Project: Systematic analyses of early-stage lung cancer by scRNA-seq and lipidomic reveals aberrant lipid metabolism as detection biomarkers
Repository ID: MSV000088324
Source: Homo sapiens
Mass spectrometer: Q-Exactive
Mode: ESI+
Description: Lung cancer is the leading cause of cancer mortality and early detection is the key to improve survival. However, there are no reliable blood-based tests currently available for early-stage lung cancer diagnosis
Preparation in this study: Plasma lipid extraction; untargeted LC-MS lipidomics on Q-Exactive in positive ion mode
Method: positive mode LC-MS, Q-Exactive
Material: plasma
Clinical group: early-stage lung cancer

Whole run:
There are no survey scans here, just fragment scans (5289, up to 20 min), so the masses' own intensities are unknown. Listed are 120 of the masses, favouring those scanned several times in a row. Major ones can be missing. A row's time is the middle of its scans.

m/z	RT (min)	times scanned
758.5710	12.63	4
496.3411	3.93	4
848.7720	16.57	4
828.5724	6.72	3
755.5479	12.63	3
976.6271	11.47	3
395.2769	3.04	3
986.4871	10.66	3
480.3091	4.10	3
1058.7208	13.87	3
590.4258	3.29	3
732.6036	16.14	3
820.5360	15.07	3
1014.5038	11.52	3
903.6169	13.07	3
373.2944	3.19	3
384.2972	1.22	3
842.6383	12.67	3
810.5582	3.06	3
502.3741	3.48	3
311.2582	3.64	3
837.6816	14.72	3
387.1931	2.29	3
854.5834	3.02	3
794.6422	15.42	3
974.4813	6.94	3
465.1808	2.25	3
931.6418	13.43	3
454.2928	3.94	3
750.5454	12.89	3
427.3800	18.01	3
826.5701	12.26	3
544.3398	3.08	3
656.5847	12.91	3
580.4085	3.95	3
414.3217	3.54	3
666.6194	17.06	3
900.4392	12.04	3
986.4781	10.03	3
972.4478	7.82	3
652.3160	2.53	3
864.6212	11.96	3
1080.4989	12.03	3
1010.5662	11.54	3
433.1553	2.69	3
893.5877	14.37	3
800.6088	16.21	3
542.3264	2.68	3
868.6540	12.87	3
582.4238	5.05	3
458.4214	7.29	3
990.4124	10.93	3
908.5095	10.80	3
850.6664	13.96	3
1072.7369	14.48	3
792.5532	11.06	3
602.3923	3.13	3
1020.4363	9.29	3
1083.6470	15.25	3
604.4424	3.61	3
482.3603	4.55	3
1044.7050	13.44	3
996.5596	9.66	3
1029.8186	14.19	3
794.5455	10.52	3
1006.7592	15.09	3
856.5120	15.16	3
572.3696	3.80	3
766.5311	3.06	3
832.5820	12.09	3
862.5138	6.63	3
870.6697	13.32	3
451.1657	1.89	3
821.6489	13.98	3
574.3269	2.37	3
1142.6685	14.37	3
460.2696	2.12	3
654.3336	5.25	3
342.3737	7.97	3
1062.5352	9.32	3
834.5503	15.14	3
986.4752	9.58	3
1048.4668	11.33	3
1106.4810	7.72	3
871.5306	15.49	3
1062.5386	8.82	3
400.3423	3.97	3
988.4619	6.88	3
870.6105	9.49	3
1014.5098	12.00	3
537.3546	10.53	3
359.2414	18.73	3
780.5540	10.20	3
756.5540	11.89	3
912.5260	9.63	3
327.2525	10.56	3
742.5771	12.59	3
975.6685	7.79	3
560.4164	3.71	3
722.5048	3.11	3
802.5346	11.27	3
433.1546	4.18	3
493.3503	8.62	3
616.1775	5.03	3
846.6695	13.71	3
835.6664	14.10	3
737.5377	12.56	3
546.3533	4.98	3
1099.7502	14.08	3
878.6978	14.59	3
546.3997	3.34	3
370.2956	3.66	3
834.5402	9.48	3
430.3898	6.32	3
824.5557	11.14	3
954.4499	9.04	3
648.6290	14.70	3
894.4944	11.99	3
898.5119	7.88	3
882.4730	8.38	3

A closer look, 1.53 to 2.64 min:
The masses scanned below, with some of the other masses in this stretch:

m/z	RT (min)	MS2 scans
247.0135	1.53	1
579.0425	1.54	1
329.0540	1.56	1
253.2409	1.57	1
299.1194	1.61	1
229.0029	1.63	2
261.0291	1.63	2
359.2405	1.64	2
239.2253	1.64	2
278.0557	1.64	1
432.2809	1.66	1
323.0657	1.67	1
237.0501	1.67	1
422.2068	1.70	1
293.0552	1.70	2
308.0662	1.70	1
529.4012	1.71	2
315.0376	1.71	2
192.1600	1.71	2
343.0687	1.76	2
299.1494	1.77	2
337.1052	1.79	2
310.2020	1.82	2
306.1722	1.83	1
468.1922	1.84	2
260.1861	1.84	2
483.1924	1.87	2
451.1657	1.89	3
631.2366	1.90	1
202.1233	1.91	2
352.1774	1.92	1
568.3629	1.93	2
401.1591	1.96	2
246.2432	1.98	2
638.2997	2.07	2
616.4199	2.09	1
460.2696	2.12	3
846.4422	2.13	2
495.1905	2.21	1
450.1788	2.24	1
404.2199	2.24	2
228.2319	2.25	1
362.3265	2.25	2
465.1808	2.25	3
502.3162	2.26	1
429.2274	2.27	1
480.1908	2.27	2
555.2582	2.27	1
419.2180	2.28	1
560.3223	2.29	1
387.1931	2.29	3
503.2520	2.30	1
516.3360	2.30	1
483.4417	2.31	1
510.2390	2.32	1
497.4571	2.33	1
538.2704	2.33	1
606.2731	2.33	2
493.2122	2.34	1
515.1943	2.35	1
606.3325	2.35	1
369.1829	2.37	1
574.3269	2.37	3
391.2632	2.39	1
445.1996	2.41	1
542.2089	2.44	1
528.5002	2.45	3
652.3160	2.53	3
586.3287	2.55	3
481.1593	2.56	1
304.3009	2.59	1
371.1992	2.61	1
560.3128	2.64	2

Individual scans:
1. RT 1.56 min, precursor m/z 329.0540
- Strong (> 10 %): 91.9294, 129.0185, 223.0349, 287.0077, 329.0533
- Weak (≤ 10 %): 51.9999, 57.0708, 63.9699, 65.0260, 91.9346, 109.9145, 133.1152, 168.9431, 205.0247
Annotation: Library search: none. Ranked ion formulas (unconfirmed): C12H14N2O7P+ 0.51; C13H14ClN2O6+ 0.10. The first would be C12H13N2O7P as [M+H]+. If C12H14N2O7P+: peaks explained: 287.0077 C9H8N2O7P+, 129.0185 C5H5O4+. Losses from the precursor: C3H6 to 287.0077.

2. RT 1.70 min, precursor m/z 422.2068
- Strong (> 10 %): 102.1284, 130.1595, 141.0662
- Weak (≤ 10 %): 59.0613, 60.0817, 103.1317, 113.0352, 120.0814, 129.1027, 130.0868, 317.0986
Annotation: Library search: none. Ranked ion formulas (unconfirmed): C24H28N3O4+ 0.53. The first would be C24H27N3O4 as [M+H]+. If C24H28N3O4+: peaks explained: 141.0662 C6H9N2O2+, 130.1595 C8H20N+, 130.0868 C6H12NO2+, 102.1284 C6H16N+.

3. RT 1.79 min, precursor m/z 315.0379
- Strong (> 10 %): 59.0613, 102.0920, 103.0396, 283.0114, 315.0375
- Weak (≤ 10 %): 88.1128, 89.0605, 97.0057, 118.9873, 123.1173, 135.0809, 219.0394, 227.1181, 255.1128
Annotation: Ion formula probably C7H18NaO8P2+. This scan alone may not settle the call.

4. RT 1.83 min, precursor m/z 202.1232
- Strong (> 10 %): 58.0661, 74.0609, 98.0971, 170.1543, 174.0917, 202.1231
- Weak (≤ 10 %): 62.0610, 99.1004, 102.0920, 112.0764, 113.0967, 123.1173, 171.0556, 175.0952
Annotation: Ion formula probably C13H16NO+. This scan alone may not settle the call.
Candidates for C13H15NO [M+H]+, with the chance of each:
6-ethoxy-2,4-dimethylquinoline, CCOc1ccc2nc(C)cc(C)c2c1 24%
not listed 76%

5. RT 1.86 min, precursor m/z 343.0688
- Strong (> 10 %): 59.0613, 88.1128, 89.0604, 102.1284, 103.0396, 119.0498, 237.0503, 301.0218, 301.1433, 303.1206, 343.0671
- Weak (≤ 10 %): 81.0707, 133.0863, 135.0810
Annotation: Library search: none. Ranked ion formulas (unconfirmed): C13H16N2O7P+ 0.16. Losses from the precursor: C3H6 to 301.0218. Fragments with one fitting formula: 103.0396 C4H7O3+, 102.1284 C6H16N+, 89.0604 C4H9O2+, 88.1128 C5H14N+, 59.0613 C2H7N2+.

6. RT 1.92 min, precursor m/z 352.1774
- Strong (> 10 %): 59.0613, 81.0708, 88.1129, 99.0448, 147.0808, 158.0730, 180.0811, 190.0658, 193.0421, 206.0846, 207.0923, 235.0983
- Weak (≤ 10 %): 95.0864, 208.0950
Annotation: Fragment formulas: 88.1129 C5H14N+, 59.0613 C2H7N2+. Ion formula probably C19H22N5O2+.
Candidates for C19H21N5O2 [M+H]+, with the chance of each:
CC(C)C(NCc1ccc(-c2ccccc2-c2nn[nH]n2)cc1)C(=O)O 44%
not listed 56%

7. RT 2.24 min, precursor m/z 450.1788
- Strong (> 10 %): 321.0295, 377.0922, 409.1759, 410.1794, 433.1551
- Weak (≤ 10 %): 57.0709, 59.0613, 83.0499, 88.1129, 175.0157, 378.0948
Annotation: Ion formula probably C24H30ClO6+. What was isolated is the M+1 isotope of that ion.

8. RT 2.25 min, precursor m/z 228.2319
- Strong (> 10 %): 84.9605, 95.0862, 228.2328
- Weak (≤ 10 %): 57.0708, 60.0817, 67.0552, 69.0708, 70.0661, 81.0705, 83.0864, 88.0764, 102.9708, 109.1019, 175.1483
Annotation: Fragments: 109.1019 C8H13+, 95.0862 C7H11+, 88.0764 C4H10NO+, 81.0705 C6H9+. C14H30NO+; most likely C14H29NO as [M+H]+. No structure assigned.
Candidates for C14H29NO [M+H]+, with the chance of each:
Tetradecanamide, CCCCCCCCCCCCCC(N)=O 11%
N-dodecylacetamide, CCCCCCCCCCCCNC(C)=O 3%
not listed 86%

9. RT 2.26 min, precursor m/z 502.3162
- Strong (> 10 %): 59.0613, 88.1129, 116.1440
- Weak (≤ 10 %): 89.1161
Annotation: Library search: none. No confident formula. Fragments with one fitting formula: 116.1440 C7H18N+, 88.1129 C5H14N+, 59.0613 C2H7N2+.

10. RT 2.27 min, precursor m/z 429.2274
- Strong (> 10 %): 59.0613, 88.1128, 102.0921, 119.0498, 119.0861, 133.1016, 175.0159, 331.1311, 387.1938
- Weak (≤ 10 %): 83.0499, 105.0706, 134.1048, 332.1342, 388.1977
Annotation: Ion formula probably C25H33O6+. This scan alone may not settle the call.

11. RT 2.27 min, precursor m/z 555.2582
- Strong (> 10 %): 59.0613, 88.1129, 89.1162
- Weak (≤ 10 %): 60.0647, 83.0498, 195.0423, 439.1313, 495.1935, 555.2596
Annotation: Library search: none. No confident formula. Fragments with one fitting formula: 88.1129 C5H14N+, 59.0613 C2H7N2+.

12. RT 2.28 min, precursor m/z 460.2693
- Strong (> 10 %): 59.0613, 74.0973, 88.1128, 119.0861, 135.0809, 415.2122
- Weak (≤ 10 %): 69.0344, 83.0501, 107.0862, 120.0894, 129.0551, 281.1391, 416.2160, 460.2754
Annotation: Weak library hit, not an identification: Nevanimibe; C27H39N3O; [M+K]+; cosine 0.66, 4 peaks. No confident formula. Losses from the precursor: C2H7N to 415.2122. Fragments with one fitting formula: 119.0861 C9H11+, 107.0862 C8H11+, 88.1128 C5H14N+, 74.0973 C4H12N+, 59.0613 C2H7N2+.

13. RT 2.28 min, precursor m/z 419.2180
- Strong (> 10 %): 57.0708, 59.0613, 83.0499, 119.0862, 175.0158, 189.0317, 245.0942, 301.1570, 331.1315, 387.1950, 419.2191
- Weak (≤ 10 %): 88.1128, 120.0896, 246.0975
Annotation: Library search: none. Ranked ion formulas (unconfirmed): C22H31N2O6+ 0.19. Losses from the precursor: CH4O to 387.1950. Fragments with one fitting formula: 119.0862 C9H11+, 88.1128 C5H14N+, 59.0613 C2H7N2+, 57.0708 C4H9+.

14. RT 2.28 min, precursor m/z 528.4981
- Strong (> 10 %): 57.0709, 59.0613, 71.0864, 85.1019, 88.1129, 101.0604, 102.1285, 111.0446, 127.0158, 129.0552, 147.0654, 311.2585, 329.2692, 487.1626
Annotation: Fragment formulas: 85.1019 C6H13+, 71.0864 C5H11+, 57.0709 C4H9+. Ion formula C32H66NO4+; adduct and structure open. Likely class: Fatty Acyls.

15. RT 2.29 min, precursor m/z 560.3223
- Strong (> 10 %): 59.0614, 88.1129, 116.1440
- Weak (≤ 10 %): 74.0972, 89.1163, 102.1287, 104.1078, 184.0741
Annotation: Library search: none. No confident formula. Fragments with one fitting formula: 116.1440 C7H18N+, 102.1287 C6H16N+, 88.1129 C5H14N+, 59.0614 C2H7N2+.

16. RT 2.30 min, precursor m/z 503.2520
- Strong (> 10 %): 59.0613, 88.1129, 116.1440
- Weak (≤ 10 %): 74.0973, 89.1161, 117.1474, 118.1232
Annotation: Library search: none. No confident formula. Fragments with one fitting formula: 116.1440 C7H18N+, 88.1129 C5H14N+, 59.0613 C2H7N2+.

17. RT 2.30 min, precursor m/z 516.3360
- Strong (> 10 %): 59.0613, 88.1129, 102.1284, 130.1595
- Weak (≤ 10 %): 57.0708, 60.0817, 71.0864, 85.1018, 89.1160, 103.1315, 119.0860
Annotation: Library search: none. No confident formula. Fragments with one fitting formula: 130.1595 C8H20N+, 119.0860 C9H11+, 102.1284 C6H16N+, 88.1129 C5H14N+, 59.0613 C2H7N2+.

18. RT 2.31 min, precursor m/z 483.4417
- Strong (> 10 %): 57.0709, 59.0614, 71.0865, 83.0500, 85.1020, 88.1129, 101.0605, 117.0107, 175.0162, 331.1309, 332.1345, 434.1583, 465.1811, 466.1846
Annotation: Ion formula probably C30H59O4+. This scan alone may not settle the call. Some main peaks are unassigned, so the spectrum may be mixed.

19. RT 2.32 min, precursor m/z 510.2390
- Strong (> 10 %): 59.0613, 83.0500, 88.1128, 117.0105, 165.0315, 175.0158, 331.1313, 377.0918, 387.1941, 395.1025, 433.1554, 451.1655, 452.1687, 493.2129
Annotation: Fragment formulas: 493.2129 C22H39O8P2+, 451.1655 C19H33O8P2+, 395.1025 C15H25O8P2+, 175.0158 C6H8O4P+. C22H42NO8P2+; most likely C22H38O8P2 as [M+NH4]+. No structure assigned.

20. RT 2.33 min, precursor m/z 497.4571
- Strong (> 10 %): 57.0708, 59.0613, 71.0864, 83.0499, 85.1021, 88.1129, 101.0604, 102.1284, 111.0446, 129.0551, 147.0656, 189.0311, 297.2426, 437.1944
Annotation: Peaks explained: 85.1021 C6H13+, 71.0864 C5H11+, 57.0708 C4H9+. Ion formula C31H61O4+; adduct and structure open. Likely class: Fatty Acyls.

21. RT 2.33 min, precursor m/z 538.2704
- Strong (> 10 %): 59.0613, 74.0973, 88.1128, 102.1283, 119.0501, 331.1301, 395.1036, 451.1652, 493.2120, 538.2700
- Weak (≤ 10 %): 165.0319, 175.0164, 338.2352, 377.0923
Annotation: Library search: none. No confident formula. Losses from the precursor: C2H7N to 493.2120. Fragments with one fitting formula: 102.1283 C6H16N+, 88.1128 C5H14N+, 74.0973 C4H12N+, 59.0613 C2H7N2+.

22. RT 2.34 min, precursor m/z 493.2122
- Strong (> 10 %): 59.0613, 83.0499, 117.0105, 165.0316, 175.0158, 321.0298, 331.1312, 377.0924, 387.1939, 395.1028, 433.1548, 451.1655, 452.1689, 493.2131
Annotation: Appears at about the same time as scan 19, and the two masses fit one molecule, C22H38O8P2, as [M+NH4]+ there and [M+H]+ here. That would make the ion C22H39O8P2+.

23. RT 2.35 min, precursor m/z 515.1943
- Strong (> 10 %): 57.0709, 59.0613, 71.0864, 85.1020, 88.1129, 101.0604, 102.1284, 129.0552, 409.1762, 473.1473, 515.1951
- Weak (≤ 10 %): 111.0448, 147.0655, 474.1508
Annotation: Comes out with scan 19, and together they fit one molecule, C22H38O8P2, as [M+NH4]+ there and [M+Na]+ here. The ion is then C22H38NaO8P2+.

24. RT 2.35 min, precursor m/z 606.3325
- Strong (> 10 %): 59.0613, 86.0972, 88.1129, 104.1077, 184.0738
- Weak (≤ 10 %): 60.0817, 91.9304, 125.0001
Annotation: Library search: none. No confident formula. Fragments with one fitting formula: 104.1077 C5H14NO+, 88.1129 C5H14N+, 86.0972 C5H12N+, 59.0613 C2H7N2+.

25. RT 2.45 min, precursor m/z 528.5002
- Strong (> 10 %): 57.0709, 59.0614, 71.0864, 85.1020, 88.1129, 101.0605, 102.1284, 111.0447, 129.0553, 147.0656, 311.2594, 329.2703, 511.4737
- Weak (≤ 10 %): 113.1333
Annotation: Fragment formulas: 71.0864 C5H11+, 57.0709 C4H9+. Ion formula C32H66NO4+; adduct and structure open. Likely class: Fatty Acyls.

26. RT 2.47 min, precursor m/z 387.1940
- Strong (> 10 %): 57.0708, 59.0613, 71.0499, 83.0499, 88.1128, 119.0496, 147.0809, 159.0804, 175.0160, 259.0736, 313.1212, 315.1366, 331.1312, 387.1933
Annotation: Ion formula probably C21H27N2O5+. This scan alone may not settle the call.

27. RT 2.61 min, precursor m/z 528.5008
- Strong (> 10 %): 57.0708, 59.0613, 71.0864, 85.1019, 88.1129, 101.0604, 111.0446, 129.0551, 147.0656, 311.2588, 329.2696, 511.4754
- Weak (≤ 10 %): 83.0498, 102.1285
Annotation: Ion formula C32H66NO4+; adduct and structure open. Likely class: Fatty Acyls.

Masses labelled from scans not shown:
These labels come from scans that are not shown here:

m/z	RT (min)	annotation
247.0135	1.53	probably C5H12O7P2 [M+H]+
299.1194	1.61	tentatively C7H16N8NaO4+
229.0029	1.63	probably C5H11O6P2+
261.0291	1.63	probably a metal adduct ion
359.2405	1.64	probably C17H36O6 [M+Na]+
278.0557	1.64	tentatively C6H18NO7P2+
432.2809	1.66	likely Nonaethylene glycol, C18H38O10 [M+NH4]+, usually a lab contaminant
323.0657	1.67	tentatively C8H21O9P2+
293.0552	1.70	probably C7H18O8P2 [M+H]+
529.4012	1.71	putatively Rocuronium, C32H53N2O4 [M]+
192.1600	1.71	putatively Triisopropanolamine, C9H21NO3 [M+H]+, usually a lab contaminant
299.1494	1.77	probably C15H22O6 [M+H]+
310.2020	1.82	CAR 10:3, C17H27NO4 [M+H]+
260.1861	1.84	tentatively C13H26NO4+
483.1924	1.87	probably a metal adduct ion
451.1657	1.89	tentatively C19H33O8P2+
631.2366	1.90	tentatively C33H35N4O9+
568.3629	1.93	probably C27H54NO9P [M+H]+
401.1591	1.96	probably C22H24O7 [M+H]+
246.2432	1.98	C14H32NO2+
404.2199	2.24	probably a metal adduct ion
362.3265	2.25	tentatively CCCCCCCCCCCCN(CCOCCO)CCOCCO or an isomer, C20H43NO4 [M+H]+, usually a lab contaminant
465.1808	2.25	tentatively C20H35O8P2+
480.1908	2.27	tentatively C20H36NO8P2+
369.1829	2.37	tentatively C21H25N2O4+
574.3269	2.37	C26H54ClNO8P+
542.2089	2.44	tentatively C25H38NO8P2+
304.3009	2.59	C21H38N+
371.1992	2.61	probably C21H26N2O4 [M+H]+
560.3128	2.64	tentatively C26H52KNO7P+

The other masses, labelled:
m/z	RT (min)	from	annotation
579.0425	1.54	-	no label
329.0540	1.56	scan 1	no label
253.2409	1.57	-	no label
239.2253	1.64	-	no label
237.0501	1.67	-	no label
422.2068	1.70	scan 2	no label
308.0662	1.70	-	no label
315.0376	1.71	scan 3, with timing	probably [M+Na]+ of the molecule that gives 293.0552 (C7H18O8P2)
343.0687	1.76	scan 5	no label
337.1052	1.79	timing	probably [M+K]+ of the molecule that gives 299.1494 (C15H22O6)
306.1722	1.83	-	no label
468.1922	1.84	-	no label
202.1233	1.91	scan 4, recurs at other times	tentatively C13H16NO+ (perhaps background, or a peak's tail)
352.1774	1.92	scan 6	tentatively C19H22N5O2+
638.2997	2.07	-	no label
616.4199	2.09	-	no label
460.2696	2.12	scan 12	no label
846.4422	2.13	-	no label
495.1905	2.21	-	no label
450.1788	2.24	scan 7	perhaps an isotope peak of C24H30ClO6+
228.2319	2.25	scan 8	probably C14H29NO [M+H]+
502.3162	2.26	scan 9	no label
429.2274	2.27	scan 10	tentatively C25H33O6+
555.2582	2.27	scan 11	no label
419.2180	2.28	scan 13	no label
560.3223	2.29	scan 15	no label
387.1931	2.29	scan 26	tentatively C21H27N2O5+
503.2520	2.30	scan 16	no label
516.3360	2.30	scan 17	no label
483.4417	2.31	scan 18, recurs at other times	tentatively C30H59O4+ (the spectrum may be mixed) (perhaps background, or a peak's tail)
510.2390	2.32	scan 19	probably C22H38O8P2 [M+NH4]+
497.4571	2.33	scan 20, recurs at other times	C31H61O4+ (perhaps background, or a peak's tail)
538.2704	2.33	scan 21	no label
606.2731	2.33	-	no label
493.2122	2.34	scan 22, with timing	probably [M+H]+ of the molecule that gives 510.2390 (C22H38O8P2)
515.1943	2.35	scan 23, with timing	probably [M+Na]+ of the molecule that gives 510.2390 (C22H38O8P2)
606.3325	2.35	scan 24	no label
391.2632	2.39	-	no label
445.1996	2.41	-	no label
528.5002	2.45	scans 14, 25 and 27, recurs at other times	C32H66NO4+ (perhaps background, or a peak's tail)
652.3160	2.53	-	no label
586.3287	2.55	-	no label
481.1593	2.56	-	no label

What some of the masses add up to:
- At 1.70 min, 2 masses probably come from one molecule, C7H18O8P2: 293.0552 [M+H]+ and 315.0376 [M+Na]+.
- At 1.77 min, 2 masses probably come from one molecule, C15H22O6: 299.1494 [M+H]+ and 337.1052 [M+K]+.
- At 2.32 min, 3 masses probably come from one molecule, C22H38O8P2: 510.2390 [M+NH4]+, 493.2122 [M+H]+ and 515.1943 [M+Na]+.